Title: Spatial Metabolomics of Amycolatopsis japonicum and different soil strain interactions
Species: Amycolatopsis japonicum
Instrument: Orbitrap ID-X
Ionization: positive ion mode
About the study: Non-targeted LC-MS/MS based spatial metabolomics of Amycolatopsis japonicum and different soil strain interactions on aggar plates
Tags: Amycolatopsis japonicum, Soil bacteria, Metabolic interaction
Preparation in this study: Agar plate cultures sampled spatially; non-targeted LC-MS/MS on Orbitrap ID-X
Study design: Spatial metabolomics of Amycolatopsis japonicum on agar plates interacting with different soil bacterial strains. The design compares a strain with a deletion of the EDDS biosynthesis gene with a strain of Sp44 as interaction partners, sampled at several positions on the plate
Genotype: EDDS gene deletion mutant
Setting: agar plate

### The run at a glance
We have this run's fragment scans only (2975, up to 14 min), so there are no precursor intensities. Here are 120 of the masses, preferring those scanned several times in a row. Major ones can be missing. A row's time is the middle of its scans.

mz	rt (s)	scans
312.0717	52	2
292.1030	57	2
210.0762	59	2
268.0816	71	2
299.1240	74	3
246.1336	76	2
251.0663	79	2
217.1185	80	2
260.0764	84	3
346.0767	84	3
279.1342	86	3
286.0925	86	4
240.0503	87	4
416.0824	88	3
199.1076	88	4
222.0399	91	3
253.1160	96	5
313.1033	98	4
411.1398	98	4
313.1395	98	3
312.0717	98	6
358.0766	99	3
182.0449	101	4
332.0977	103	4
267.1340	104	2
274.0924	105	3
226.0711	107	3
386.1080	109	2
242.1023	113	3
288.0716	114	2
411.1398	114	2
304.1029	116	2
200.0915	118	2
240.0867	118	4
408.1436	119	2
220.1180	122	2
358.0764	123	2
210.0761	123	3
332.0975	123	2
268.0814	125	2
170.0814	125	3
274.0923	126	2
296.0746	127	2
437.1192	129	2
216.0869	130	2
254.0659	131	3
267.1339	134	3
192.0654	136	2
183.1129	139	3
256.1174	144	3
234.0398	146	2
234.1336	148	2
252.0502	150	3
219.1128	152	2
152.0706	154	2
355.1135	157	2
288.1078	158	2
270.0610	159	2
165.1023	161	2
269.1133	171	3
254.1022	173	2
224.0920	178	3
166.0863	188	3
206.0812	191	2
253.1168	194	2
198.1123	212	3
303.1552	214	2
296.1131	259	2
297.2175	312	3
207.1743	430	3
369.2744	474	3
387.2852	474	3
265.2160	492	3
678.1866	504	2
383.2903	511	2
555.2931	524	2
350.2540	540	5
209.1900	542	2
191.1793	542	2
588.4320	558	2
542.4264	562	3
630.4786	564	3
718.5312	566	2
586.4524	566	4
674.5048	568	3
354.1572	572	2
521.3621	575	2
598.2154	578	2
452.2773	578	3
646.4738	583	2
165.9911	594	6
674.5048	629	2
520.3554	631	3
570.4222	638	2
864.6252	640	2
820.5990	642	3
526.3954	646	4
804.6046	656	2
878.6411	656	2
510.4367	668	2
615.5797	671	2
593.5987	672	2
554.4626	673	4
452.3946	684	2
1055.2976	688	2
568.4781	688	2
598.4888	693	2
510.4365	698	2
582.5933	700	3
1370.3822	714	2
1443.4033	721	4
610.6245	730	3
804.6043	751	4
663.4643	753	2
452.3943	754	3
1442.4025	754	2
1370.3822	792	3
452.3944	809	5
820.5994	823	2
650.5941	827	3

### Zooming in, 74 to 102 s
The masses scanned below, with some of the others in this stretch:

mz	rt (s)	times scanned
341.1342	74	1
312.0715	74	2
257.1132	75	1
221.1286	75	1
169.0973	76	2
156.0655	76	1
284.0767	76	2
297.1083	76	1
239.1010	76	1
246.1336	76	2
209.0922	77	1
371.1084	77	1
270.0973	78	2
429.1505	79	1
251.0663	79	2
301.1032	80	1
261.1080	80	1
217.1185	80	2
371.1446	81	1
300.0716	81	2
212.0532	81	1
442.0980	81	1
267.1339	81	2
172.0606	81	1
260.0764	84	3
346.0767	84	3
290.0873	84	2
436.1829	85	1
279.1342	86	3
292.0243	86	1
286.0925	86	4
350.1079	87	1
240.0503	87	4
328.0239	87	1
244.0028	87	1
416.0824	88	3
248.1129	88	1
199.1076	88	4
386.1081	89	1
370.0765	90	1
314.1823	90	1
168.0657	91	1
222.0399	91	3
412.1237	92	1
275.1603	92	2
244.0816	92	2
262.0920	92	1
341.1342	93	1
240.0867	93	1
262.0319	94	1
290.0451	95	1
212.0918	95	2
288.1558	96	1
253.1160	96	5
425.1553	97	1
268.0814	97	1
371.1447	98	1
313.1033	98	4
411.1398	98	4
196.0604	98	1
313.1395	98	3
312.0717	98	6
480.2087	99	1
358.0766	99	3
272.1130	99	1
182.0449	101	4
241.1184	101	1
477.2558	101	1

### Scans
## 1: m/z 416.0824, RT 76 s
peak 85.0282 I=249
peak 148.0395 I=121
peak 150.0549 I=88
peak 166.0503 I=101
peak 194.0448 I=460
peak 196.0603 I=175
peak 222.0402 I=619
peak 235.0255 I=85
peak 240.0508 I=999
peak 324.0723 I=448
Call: Ion C16H18NO12+, likely [M+H]+ of C16H17NO12; structure open. Confidence 0.84.
Annotated peaks: 85.0282: C4H5O2+; 148.0395: C8H6NO2+; 150.0549: C8H8NO2+; 166.0503: C8H8NO3+; 194.0448: C9H8NO4+; 196.0603: C9H10NO4+; 222.0402: C10H8NO5+; 240.0508: C10H10NO6+

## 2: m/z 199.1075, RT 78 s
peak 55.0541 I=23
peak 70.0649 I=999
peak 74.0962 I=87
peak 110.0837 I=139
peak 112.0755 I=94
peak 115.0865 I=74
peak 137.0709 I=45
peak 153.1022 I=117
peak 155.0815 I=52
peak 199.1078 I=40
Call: Composition C9H15N2O3+; not identified further. Confidence 1.00. Class: Carboxylic acids and derivatives.
Annotated peaks: 70.0649: C4H8N+; 74.0962: C4H12N+; 112.0755: C6H10NO+ (C3H5NO2 lost); 115.0865: C5H11N2O+ (C4H4O2 lost); 137.0709: C7H9N2O+ (C2H6O2 lost); 153.1022: C8H13N2O+ (CH2O2 lost); 155.0815: C7H11N2O2+ (C2H4O lost); 199.1078: precursor

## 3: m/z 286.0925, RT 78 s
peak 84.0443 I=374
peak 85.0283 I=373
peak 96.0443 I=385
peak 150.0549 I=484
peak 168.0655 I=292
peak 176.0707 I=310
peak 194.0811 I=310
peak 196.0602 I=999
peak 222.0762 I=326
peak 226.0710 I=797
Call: Composition C12H16NO7+; not identified further. Confidence 0.99. Class: Carboxylic acids and derivatives.
Annotated peaks: 84.0443: C4H6NO+; 85.0283: C4H5O2+; 96.0443: C5H6NO+; 150.0549: C8H8NO2+; 168.0655: C8H10NO3+; 176.0707: C10H10NO2+; 194.0811: C10H12NO3+ (C2H4O4 lost); 196.0602: C9H10NO4+ (C3H6O3 lost); 222.0762: C11H12NO4+ (CH2O2 + H2O lost); 226.0710: C10H12NO5+ (C2H4O2 lost)

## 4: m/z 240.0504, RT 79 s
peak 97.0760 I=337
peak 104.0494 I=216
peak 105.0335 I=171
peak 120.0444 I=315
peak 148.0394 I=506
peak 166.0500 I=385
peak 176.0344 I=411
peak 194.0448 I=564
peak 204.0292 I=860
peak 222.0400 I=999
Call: Composition C10H10NO6+; not identified further. Confidence 1.00.
Annotated peaks: 104.0494: C7H6N+; 105.0335: C7H5O+; 120.0444: C7H6NO+; 148.0394: C8H6NO2+ (C2H4O4 lost); 166.0500: C8H8NO3+ (C2H2O3 lost); 176.0344: C9H6NO3+ (CH2O2 + H2O lost); 194.0448: C9H8NO4+ (CH2O2 lost); 204.0292: C10H6NO4+ (2 H2O lost); 222.0400: C10H8NO5+ (H2O lost)

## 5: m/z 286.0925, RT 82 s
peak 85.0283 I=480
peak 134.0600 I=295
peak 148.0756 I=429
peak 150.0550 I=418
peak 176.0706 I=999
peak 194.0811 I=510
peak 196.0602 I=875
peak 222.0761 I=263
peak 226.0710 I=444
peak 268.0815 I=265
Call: Composition C12H16NO7+; not identified further. Confidence 0.99. Class: Carboxylic acids and derivatives.
Annotated peaks: 85.0283: C4H5O2+; 134.0600: C8H8NO+; 148.0756: C9H10NO+; 150.0550: C8H8NO2+; 176.0706: C10H10NO2+; 194.0811: C10H12NO3+ (C2H4O4 lost); 196.0602: C9H10NO4+ (C3H6O3 lost); 222.0761: C11H12NO4+ (CH2O2 + H2O lost); 226.0710: C10H12NO5+ (C2H4O2 lost); 268.0815: C12H14NO6+ (H2O lost)

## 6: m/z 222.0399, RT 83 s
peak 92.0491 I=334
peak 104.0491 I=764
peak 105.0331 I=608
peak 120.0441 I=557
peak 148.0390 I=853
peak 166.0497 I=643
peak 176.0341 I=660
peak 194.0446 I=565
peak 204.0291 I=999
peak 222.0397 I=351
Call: Composition C10H8NO5+; not identified further. Confidence 1.00.
Annotated peaks: 92.0491: C6H6N+; 104.0491: C7H6N+; 105.0331: C7H5O+; 120.0441: C7H6NO+; 148.0390: C8H6NO2+ (C2H2O3 lost); 166.0497: C8H8NO3+ (C2O2 lost); 176.0341: C9H6NO3+ (CH2O2 lost); 194.0446: C9H8NO4+ (CO lost); 204.0291: C10H6NO4+ (H2O lost); 222.0397: precursor

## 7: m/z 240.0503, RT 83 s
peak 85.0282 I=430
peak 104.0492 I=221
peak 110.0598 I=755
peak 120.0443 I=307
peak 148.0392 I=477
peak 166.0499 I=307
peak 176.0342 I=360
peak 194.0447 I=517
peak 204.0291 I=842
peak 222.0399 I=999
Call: Ion C10H10NO6+, likely [M+H]+ of C10H9NO6; structure open. Confidence 0.87.
Annotated peaks: 85.0282: C4H5O2+; 104.0492: C7H6N+; 110.0598: C6H8NO+; 120.0443: C7H6NO+; 148.0392: C8H6NO2+ (C2H4O4 lost); 166.0499: C8H8NO3+ (C2H2O3 lost); 176.0342: C9H6NO3+ (CH2O2 + H2O lost); 194.0447: C9H8NO4+ (CH2O2 lost); 204.0291: C10H6NO4+ (2 H2O lost); 222.0399: C10H8NO5+ (H2O lost)

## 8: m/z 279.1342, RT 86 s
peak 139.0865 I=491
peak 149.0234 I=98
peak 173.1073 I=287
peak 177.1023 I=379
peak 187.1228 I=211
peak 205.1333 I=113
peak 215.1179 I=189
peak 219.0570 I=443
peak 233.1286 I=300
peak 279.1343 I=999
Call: Best ion formula, uncertain: C14H19N2O4+. Confidence 0.63.
Annotated peaks: 139.0865: C7H11N2O+; 149.0234: C8H5O3+; 173.1073: C11H13N2+; 177.1023: C10H13N2O+; 187.1228: C12H15N2+ (C2H4O4 lost); 205.1333: C12H17N2O+ (C2H2O3 lost); 215.1179: C13H15N2O+ (CH2O2 + H2O lost); 233.1286: C13H17N2O2+ (CH2O2 lost); 279.1343: precursor

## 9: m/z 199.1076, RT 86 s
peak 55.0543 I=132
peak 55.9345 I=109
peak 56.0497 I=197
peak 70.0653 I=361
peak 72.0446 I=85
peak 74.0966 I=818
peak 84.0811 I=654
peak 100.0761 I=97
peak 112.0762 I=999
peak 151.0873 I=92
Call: Composition C9H15N2O3+; not identified further. Confidence 0.99.
Annotated peaks: 55.0543: C4H7+; 56.0497: C3H6N+; 70.0653: C4H8N+; 72.0446: C3H6NO+; 74.0966: C4H12N+; 84.0811: C5H10N+; 100.0761: C5H10NO+ (C4H5NO2 lost); 112.0762: C6H10NO+ (C3H5NO2 lost)

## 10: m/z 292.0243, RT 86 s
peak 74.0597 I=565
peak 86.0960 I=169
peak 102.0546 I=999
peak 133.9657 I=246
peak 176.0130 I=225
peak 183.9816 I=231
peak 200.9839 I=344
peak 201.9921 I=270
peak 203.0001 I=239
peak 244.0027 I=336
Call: Likely inorganic or metal-containing ion. A better scan would help confirm this. Confidence 0.78.

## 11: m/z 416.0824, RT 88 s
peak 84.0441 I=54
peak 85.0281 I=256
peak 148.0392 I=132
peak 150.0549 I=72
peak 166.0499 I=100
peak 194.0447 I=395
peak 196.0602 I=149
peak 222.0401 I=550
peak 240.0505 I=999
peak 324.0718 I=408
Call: Best ion formula, uncertain: C16H18NO12+. Confidence 0.84.
Annotated peaks: 84.0441: C4H6NO+; 85.0281: C4H5O2+; 148.0392: C8H6NO2+; 150.0549: C8H8NO2+; 166.0499: C8H8NO3+; 194.0447: C9H8NO4+; 196.0602: C9H10NO4+; 222.0401: C10H8NO5+; 240.0505: C10H10NO6+; 324.0718: C14H14NO8+ (C2H4O4 lost)

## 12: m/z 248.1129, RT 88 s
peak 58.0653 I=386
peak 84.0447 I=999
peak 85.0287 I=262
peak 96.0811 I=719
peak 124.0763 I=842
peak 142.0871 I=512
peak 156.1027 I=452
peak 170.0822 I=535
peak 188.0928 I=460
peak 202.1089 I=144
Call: Best ion formula, uncertain: C10H18NO6+. The call may need more than this one scan. Confidence 0.60.
Candidates for C10H17NO6 [M+H]+, with the chance of each: CCC(NC(CCC(=O)O)C(=O)O)C(=O)OC (in silico), p=0.10; not listed, p=0.90
Annotated peaks: 58.0653: C3H8N+; 84.0447: C4H6NO+; 85.0287: C4H5O2+; 96.0811: C6H10N+; 124.0763: C7H10NO+

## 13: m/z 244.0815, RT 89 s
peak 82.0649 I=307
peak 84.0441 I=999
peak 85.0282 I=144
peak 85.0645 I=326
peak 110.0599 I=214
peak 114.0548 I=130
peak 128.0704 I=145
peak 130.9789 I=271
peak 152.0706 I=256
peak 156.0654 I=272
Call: Composition C10H14NO6+; not identified further. Confidence 0.99.
Candidates for C10H13NO6 [M+H]+, with the chance of each: 2-(2,6-dioxopiperidin-1-yl)pentanedioic acid, O=C(O)CCC(C(=O)O)N1C(=O)CCCC1=O, p=0.11; not listed, p=0.89
Annotated peaks: 82.0649: C5H8N+; 84.0441: C4H6NO+; 85.0282: C4H5O2+; 85.0645: C5H9O+; 110.0599: C6H8NO+; 114.0548: C5H8NO2+; 128.0704: C6H10NO2+; 152.0706: C8H10NO2+ (C2H4O4 lost); 156.0654: C7H10NO3+ (C3H4O3 lost)

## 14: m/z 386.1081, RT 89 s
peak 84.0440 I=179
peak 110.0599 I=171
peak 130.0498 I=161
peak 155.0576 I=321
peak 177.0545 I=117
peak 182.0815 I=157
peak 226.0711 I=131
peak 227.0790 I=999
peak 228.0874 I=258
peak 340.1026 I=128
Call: Best ion formula, uncertain: C16H20NO10+. Confidence 0.76.
Annotated peaks: 84.0440: C4H6NO+; 110.0599: C6H8NO+; 130.0498: C5H8NO3+; 155.0576: C7H9NO3+•; 177.0545: C10H9O3+; 182.0815: C9H12NO3+; 226.0711: C10H12NO5+; 227.0790: C10H13NO5+•; 340.1026: C15H18NO8+ (CH2O2 lost)

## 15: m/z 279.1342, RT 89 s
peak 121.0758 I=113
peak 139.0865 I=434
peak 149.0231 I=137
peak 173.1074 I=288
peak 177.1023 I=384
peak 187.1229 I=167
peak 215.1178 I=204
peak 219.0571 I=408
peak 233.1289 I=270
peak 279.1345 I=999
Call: Best ion formula, uncertain: C14H19N2O4+. Confidence 0.63.
Annotated peaks: 121.0758: C7H9N2+; 139.0865: C7H11N2O+; 149.0231: C8H5O3+; 173.1074: C11H13N2+; 177.1023: C10H13N2O+; 187.1229: C12H15N2+ (C2H4O4 lost); 215.1178: C13H15N2O+ (CH2O2 + H2O lost); 233.1289: C13H17N2O2+ (CH2O2 lost); 279.1345: precursor

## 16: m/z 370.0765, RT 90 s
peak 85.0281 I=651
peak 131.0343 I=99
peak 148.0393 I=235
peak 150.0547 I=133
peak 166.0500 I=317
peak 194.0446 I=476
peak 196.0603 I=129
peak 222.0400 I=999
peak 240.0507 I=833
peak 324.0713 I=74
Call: Best ion formula, uncertain: C15H16NO10+. Confidence 0.82.
Annotated peaks: 85.0281: C4H5O2+; 131.0343: C5H7O4+; 148.0393: C8H6NO2+; 150.0547: C8H8NO2+; 166.0500: C8H8NO3+; 194.0446: C9H8NO4+; 196.0603: C9H10NO4+; 222.0400: C10H8NO5+; 240.0507: C10H10NO6+; 324.0713: C14H14NO8+ (CH2O2 lost)

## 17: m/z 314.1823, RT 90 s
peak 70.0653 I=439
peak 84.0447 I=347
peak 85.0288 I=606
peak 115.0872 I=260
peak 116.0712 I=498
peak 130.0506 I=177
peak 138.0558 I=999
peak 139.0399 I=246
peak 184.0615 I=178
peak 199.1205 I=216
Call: Ion C13H24N5O4+, likely [M+H]+ of C13H23N5O4; structure open. A better scan would help confirm this. Confidence 0.93.
Candidates for C13H23N5O4 [M+H]+, with the chance of each: CC(=O)NC(CCCNC(=N)N)C(=O)N1CCCC1C(=O)O (in silico), p=0.19; not listed, p=0.81
Annotated peaks: 70.0653: C4H8N+; 84.0447: C4H6NO+; 85.0288: C4H5O2+; 115.0872: C5H11N2O+; 116.0712: C5H10NO2+; 130.0506: C5H8NO3+

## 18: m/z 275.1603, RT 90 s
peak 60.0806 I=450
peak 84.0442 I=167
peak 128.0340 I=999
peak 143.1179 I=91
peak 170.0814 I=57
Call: Best ion formula, uncertain: C12H23N2O5+. Confidence 0.81.
Annotated peaks: 60.0806: C3H10N+; 84.0442: C4H6NO+; 128.0340: C5H6NO3+; 143.1179: C7H15N2O+; 170.0814: C8H12NO3+

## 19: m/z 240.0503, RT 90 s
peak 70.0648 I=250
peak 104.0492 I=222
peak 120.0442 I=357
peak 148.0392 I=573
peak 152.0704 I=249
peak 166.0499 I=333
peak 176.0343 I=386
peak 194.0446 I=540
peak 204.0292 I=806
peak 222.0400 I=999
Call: Composition C10H10NO6+; not identified further. Confidence 1.00.
Annotated peaks: 104.0492: C7H6N+; 120.0442: C7H6NO+; 148.0392: C8H6NO2+ (C2H4O4 lost); 152.0704: C8H10NO2+ (C2O4 lost); 166.0499: C8H8NO3+ (C2H2O3 lost); 176.0343: C9H6NO3+ (CH2O2 + H2O lost); 194.0446: C9H8NO4+ (CH2O2 lost); 204.0292: C10H6NO4+ (2 H2O lost); 222.0400: C10H8NO5+ (H2O lost)

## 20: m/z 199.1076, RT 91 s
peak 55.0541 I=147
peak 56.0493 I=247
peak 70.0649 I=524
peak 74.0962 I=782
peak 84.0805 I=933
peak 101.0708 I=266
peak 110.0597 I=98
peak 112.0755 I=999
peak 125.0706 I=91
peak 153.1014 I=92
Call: Composition C9H15N2O3+; not identified further. Confidence 0.99.
Annotated peaks: 55.0541: C4H7+; 56.0493: C3H6N+; 70.0649: C4H8N+; 74.0962: C4H12N+; 84.0805: C5H10N+; 101.0708: C4H9N2O+ (C5H6O2 lost); 110.0597: C6H8NO+ (C3H7NO2 lost); 112.0755: C6H10NO+ (C3H5NO2 lost); 125.0706: C6H9N2O+ (C3H6O2 lost); 153.1014: C8H13N2O+ (CH2O2 lost)

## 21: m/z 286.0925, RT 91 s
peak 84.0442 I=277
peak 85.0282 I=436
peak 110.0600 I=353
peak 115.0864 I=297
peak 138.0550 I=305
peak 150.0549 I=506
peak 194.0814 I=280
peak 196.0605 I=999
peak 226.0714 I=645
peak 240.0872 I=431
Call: Composition C12H16NO7+; not identified further. Confidence 0.99.
Annotated peaks: 84.0442: C4H6NO+; 85.0282: C4H5O2+; 110.0600: C6H8NO+; 138.0550: C7H8NO2+; 150.0549: C8H8NO2+; 194.0814: C10H12NO3+ (C2H4O4 lost); 196.0605: C9H10NO4+ (C3H6O3 lost); 226.0714: C10H12NO5+ (C2H4O2 lost); 240.0872: C11H14NO5+ (CH2O2 lost)

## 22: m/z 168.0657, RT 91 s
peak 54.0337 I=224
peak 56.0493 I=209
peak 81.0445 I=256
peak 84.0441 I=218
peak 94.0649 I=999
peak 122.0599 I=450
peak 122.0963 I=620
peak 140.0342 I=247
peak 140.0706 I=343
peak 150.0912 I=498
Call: Composition C8H10NO3+; not identified further. Confidence 1.00.
Annotated peaks: 54.0337: C3H4N+; 56.0493: C3H6N+; 84.0441: C4H6NO+ (C4H4O2 lost); 94.0649: C6H8N+ (C2H2O3 lost); 122.0599: C7H8NO+ (CH2O2 lost); 140.0342: C6H6NO3+ (C2H4 lost); 140.0706: C7H10NO2+ (CO lost)

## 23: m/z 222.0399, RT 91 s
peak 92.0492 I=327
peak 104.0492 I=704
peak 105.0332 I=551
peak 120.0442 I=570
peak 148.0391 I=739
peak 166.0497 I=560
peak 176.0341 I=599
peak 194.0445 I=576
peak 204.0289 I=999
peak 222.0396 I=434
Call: Appears at about the same time as scan 7, and together they fit one molecule, C10H9NO6, as [M+H]+ there and [M+H-H2O]+ here. So this ion is probably C10H8NO5+.
Annotated peaks: 92.0492: C6H6N+; 104.0492: C7H6N+; 105.0332: C7H5O+; 120.0442: C7H6NO+; 148.0391: C8H6NO2+ (C2H2O3 lost); 166.0497: C8H8NO3+ (C2O2 lost); 176.0341: C9H6NO3+ (CH2O2 lost); 194.0445: C9H8NO4+ (CO lost); 204.0289: C10H6NO4+ (H2O lost); 222.0396: precursor

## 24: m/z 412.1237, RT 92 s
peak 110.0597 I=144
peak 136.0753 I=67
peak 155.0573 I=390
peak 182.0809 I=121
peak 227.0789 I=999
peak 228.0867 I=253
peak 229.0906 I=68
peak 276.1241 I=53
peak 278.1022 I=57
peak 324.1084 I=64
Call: Ion C18H22NO10+, likely [M+H]+ of C18H21NO10; structure open. Confidence 0.77.
Annotated peaks: 110.0597: C6H8NO+; 136.0753: C8H10NO+; 155.0573: C7H9NO3+•; 182.0809: C9H12NO3+; 227.0789: C10H13NO5+•; 228.0867: C10H14NO5+; 278.1022: C14H16NO5+; 324.1084: C15H18NO7+ (C3H4O3 lost)

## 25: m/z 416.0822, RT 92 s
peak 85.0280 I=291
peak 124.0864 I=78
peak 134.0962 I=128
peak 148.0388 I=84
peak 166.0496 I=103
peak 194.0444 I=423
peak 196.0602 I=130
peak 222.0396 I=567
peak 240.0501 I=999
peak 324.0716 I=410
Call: Best ion formula, uncertain: C16H18NO12+. Confidence 0.84.
Annotated peaks: 85.0280: C4H5O2+; 134.0962: C9H12N+; 148.0388: C8H6NO2+; 166.0496: C8H8NO3+; 194.0444: C9H8NO4+; 196.0602: C9H10NO4+; 222.0396: C10H8NO5+; 240.0501: C10H10NO6+; 324.0716: C14H14NO8+ (C2H4O4 lost)

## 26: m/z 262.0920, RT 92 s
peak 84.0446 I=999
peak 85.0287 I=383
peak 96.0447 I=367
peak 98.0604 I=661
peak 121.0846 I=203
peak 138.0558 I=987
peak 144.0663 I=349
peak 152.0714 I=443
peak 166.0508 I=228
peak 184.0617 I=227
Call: Composition C10H16NO7+; not identified further. Confidence 0.98.
Annotated peaks: 84.0446: C4H6NO+; 85.0287: C4H5O2+; 96.0447: C5H6NO+; 98.0604: C5H8NO+

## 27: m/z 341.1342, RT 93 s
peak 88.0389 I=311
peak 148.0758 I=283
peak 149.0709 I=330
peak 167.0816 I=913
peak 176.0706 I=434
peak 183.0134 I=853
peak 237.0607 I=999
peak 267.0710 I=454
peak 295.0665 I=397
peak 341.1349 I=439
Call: Best ion formula, uncertain: C15H21N2O7+. Another ion of the same compound would help confirm this. Confidence 0.60.
Annotated peaks: 88.0389: C3H6NO2+; 148.0758: C9H10NO+; 149.0709: C8H9N2O+; 167.0816: C8H11N2O2+; 176.0706: C10H10NO2+; 341.1349: precursor

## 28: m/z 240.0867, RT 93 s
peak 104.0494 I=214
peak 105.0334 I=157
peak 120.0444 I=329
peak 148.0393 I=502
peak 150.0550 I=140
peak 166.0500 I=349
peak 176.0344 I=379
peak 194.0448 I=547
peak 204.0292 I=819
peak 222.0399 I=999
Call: Ion C11H14NO5+, likely [M+H]+ of C11H13NO5; structure open. Confidence 0.78.
Annotated peaks: 104.0494: C7H6N+; 105.0334: C7H5O+; 120.0444: C7H6NO+; 148.0393: C8H6NO2+ (C3H8O3 lost); 150.0550: C8H8NO2+ (C3H6O3 lost); 166.0500: C8H8NO3+ (C3H6O2 lost); 176.0344: C9H6NO3+; 194.0448: C9H8NO4+ (C2H6O lost)

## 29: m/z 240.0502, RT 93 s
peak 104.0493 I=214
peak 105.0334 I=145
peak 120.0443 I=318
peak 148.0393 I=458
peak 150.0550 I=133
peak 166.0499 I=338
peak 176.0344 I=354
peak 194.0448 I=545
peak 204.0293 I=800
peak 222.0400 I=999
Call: Composition C10H10NO6+; not identified further. Confidence 1.00.
Annotated peaks: 104.0493: C7H6N+; 105.0334: C7H5O+; 120.0443: C7H6NO+; 148.0393: C8H6NO2+ (C2H4O4 lost); 150.0550: C8H8NO2+ (C2H2O4 lost); 166.0499: C8H8NO3+ (C2H2O3 lost); 176.0344: C9H6NO3+ (CH2O2 + H2O lost); 194.0448: C9H8NO4+ (CH2O2 lost); 204.0293: C10H6NO4+ (2 H2O lost); 222.0400: C10H8NO5+ (H2O lost)

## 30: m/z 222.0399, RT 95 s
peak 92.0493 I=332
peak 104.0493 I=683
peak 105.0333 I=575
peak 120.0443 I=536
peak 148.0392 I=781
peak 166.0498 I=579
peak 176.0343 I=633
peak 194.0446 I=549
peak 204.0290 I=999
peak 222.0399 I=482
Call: Appears at about the same time as scan 7, and the two masses fit one molecule, C10H9NO6, as [M+H]+ there and [M+H-H2O]+ here. So this ion is probably C10H8NO5+.
Annotated peaks: 92.0493: C6H6N+; 104.0493: C7H6N+; 105.0333: C7H5O+; 120.0443: C7H6NO+; 148.0392: C8H6NO2+ (C2H2O3 lost); 166.0498: C8H8NO3+ (C2O2 lost); 176.0343: C9H6NO3+ (CH2O2 lost); 194.0446: C9H8NO4+ (CO lost); 204.0290: C10H6NO4+ (H2O lost); 222.0399: precursor

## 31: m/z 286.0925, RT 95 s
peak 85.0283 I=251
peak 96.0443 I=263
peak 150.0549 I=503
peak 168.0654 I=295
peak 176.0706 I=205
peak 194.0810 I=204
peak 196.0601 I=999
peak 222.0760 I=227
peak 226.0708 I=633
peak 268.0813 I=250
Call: Composition C12H16NO7+; not identified further. Confidence 0.99.
Annotated peaks: 85.0283: C4H5O2+; 96.0443: C5H6NO+; 150.0549: C8H8NO2+; 168.0654: C8H10NO3+; 176.0706: C10H10NO2+; 194.0810: C10H12NO3+ (C2H4O4 lost); 196.0601: C9H10NO4+ (C3H6O3 lost); 222.0760: C11H12NO4+ (CH2O2 + H2O lost); 226.0708: C10H12NO5+ (C2H4O2 lost); 268.0813: C12H14NO6+ (H2O lost)

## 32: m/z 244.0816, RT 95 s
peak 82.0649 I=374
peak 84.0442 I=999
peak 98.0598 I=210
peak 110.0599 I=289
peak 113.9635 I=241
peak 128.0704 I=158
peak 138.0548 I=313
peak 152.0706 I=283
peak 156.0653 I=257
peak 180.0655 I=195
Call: Composition C10H14NO6+; not identified further. Confidence 0.99. Class: Carboxylic acids and derivatives.
Candidates for C10H13NO6 [M+H]+, with the chance of each: 2-(2,6-dioxopiperidin-1-yl)pentanedioic acid, O=C(O)CCC(C(=O)O)N1C(=O)CCCC1=O, p=0.11; not listed, p=0.89
Annotated peaks: 82.0649: C5H8N+; 84.0442: C4H6NO+; 98.0598: C5H8NO+; 110.0599: C6H8NO+; 128.0704: C6H10NO2+; 138.0548: C7H8NO2+; 152.0706: C8H10NO2+ (C2H4O4 lost); 156.0653: C7H10NO3+ (C3H4O3 lost); 180.0655: C9H10NO3+ (CH2O2 + H2O lost)

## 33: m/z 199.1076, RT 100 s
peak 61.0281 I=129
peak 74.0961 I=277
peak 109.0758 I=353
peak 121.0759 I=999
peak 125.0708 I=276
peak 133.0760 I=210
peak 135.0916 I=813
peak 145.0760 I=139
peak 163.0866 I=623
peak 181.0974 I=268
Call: Ion C9H15N2O3+, likely [M+H]+ of C9H14N2O3; structure open. Confidence 0.98. Class: Diazines.
Candidates for C9H14N2O3 [M+H]+, with the chance of each: 4-(6-methylpyrazin-2-yl)butane-1,2,3-triol, Cc1cncc(CC(O)C(O)CO)n1, p=0.16; 2-Methyl-3-(2',3',4'-trihydroxybutyl)pyrazine, Cc1nccnc1CC(O)C(O)CO, p=0.13; not listed, p=0.71
Annotated peaks: 61.0281: C2H5O2+; 74.0961: C4H12N+; 109.0758: C6H9N2+ (C3H6O3 lost); 121.0759: C7H9N2+ (C2H6O3 lost); 125.0708: C6H9N2O+ (C3H6O2 lost); 133.0760: C8H9N2+; 135.0916: C8H11N2+ (CH2O2 + H2O lost); 145.0760: C9H9N2+ (3 H2O lost); 163.0866: C9H11N2O+ (2 H2O lost); 181.0974: C9H13N2O2+ (H2O lost)

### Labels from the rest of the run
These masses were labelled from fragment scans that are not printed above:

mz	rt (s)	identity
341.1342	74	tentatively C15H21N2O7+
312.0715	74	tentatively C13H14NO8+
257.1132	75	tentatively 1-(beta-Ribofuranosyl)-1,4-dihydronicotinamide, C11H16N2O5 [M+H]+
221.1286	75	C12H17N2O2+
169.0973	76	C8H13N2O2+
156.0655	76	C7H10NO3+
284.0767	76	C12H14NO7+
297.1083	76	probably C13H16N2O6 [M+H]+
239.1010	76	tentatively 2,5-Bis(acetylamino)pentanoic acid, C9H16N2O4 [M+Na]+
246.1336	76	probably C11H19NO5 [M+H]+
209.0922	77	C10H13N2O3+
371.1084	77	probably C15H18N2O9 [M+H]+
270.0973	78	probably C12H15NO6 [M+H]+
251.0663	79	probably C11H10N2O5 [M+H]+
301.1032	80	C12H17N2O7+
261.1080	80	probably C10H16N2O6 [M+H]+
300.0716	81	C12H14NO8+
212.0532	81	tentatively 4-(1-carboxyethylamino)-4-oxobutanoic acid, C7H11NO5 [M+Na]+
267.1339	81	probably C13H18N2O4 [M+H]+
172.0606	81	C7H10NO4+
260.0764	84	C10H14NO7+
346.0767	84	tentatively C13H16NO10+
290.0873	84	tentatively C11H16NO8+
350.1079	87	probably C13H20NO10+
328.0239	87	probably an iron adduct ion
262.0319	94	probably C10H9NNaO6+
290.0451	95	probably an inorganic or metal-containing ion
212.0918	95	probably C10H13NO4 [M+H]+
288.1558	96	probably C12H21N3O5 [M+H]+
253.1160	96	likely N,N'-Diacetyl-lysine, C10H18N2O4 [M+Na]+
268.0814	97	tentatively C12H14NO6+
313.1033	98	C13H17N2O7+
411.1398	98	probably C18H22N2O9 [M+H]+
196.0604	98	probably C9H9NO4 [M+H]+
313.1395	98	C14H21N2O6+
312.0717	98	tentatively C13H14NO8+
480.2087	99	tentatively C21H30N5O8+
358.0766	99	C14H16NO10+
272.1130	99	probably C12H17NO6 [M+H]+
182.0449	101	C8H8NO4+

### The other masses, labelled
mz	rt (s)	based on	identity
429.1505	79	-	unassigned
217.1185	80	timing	probably [M+H]+ of the molecule that gives 239.1010 (tentatively 2,5-Bis(acetylamino)pentanoic acid)
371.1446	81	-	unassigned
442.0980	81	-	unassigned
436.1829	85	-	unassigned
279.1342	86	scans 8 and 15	tentatively C14H19N2O4+
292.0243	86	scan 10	probably an inorganic or metal-containing ion
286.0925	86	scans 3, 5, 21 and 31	C12H16NO7+
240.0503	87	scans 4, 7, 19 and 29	probably C10H9NO6 [M+H]+
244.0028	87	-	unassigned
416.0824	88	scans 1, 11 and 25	probably C16H17NO12 [M+H]+
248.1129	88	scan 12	tentatively C10H18NO6+
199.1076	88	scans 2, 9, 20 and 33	probably C9H14N2O3 [M+H]+
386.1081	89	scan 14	tentatively C16H20NO10+
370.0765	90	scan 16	tentatively C15H16NO10+
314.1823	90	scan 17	probably C13H23N5O4 [M+H]+
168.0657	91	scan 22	C8H10NO3+
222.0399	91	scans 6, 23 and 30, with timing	probably [M+H-H2O]+ of the molecule that gives 240.0503 (C10H9NO6)
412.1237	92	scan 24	probably C18H21NO10 [M+H]+
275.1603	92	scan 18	tentatively C12H23N2O5+
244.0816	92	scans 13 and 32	C10H14NO6+
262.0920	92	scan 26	C10H16NO7+
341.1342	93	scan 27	tentatively C15H21N2O7+
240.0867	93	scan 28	probably C11H13NO5 [M+H]+
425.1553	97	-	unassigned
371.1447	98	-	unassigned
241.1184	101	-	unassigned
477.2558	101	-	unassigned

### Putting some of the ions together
- At 76 s, 2 masses probably come from one molecule, tentatively 2,5-Bis(acetylamino)pentanoic acid (C9H16N2O4): 239.1010 [M+Na]+ and 217.1185 [M+H]+.
- At 87 s, 2 masses probably come from one molecule, C10H9NO6: 240.0503 [M+H]+ and 222.0399 [M+H-H2O]+.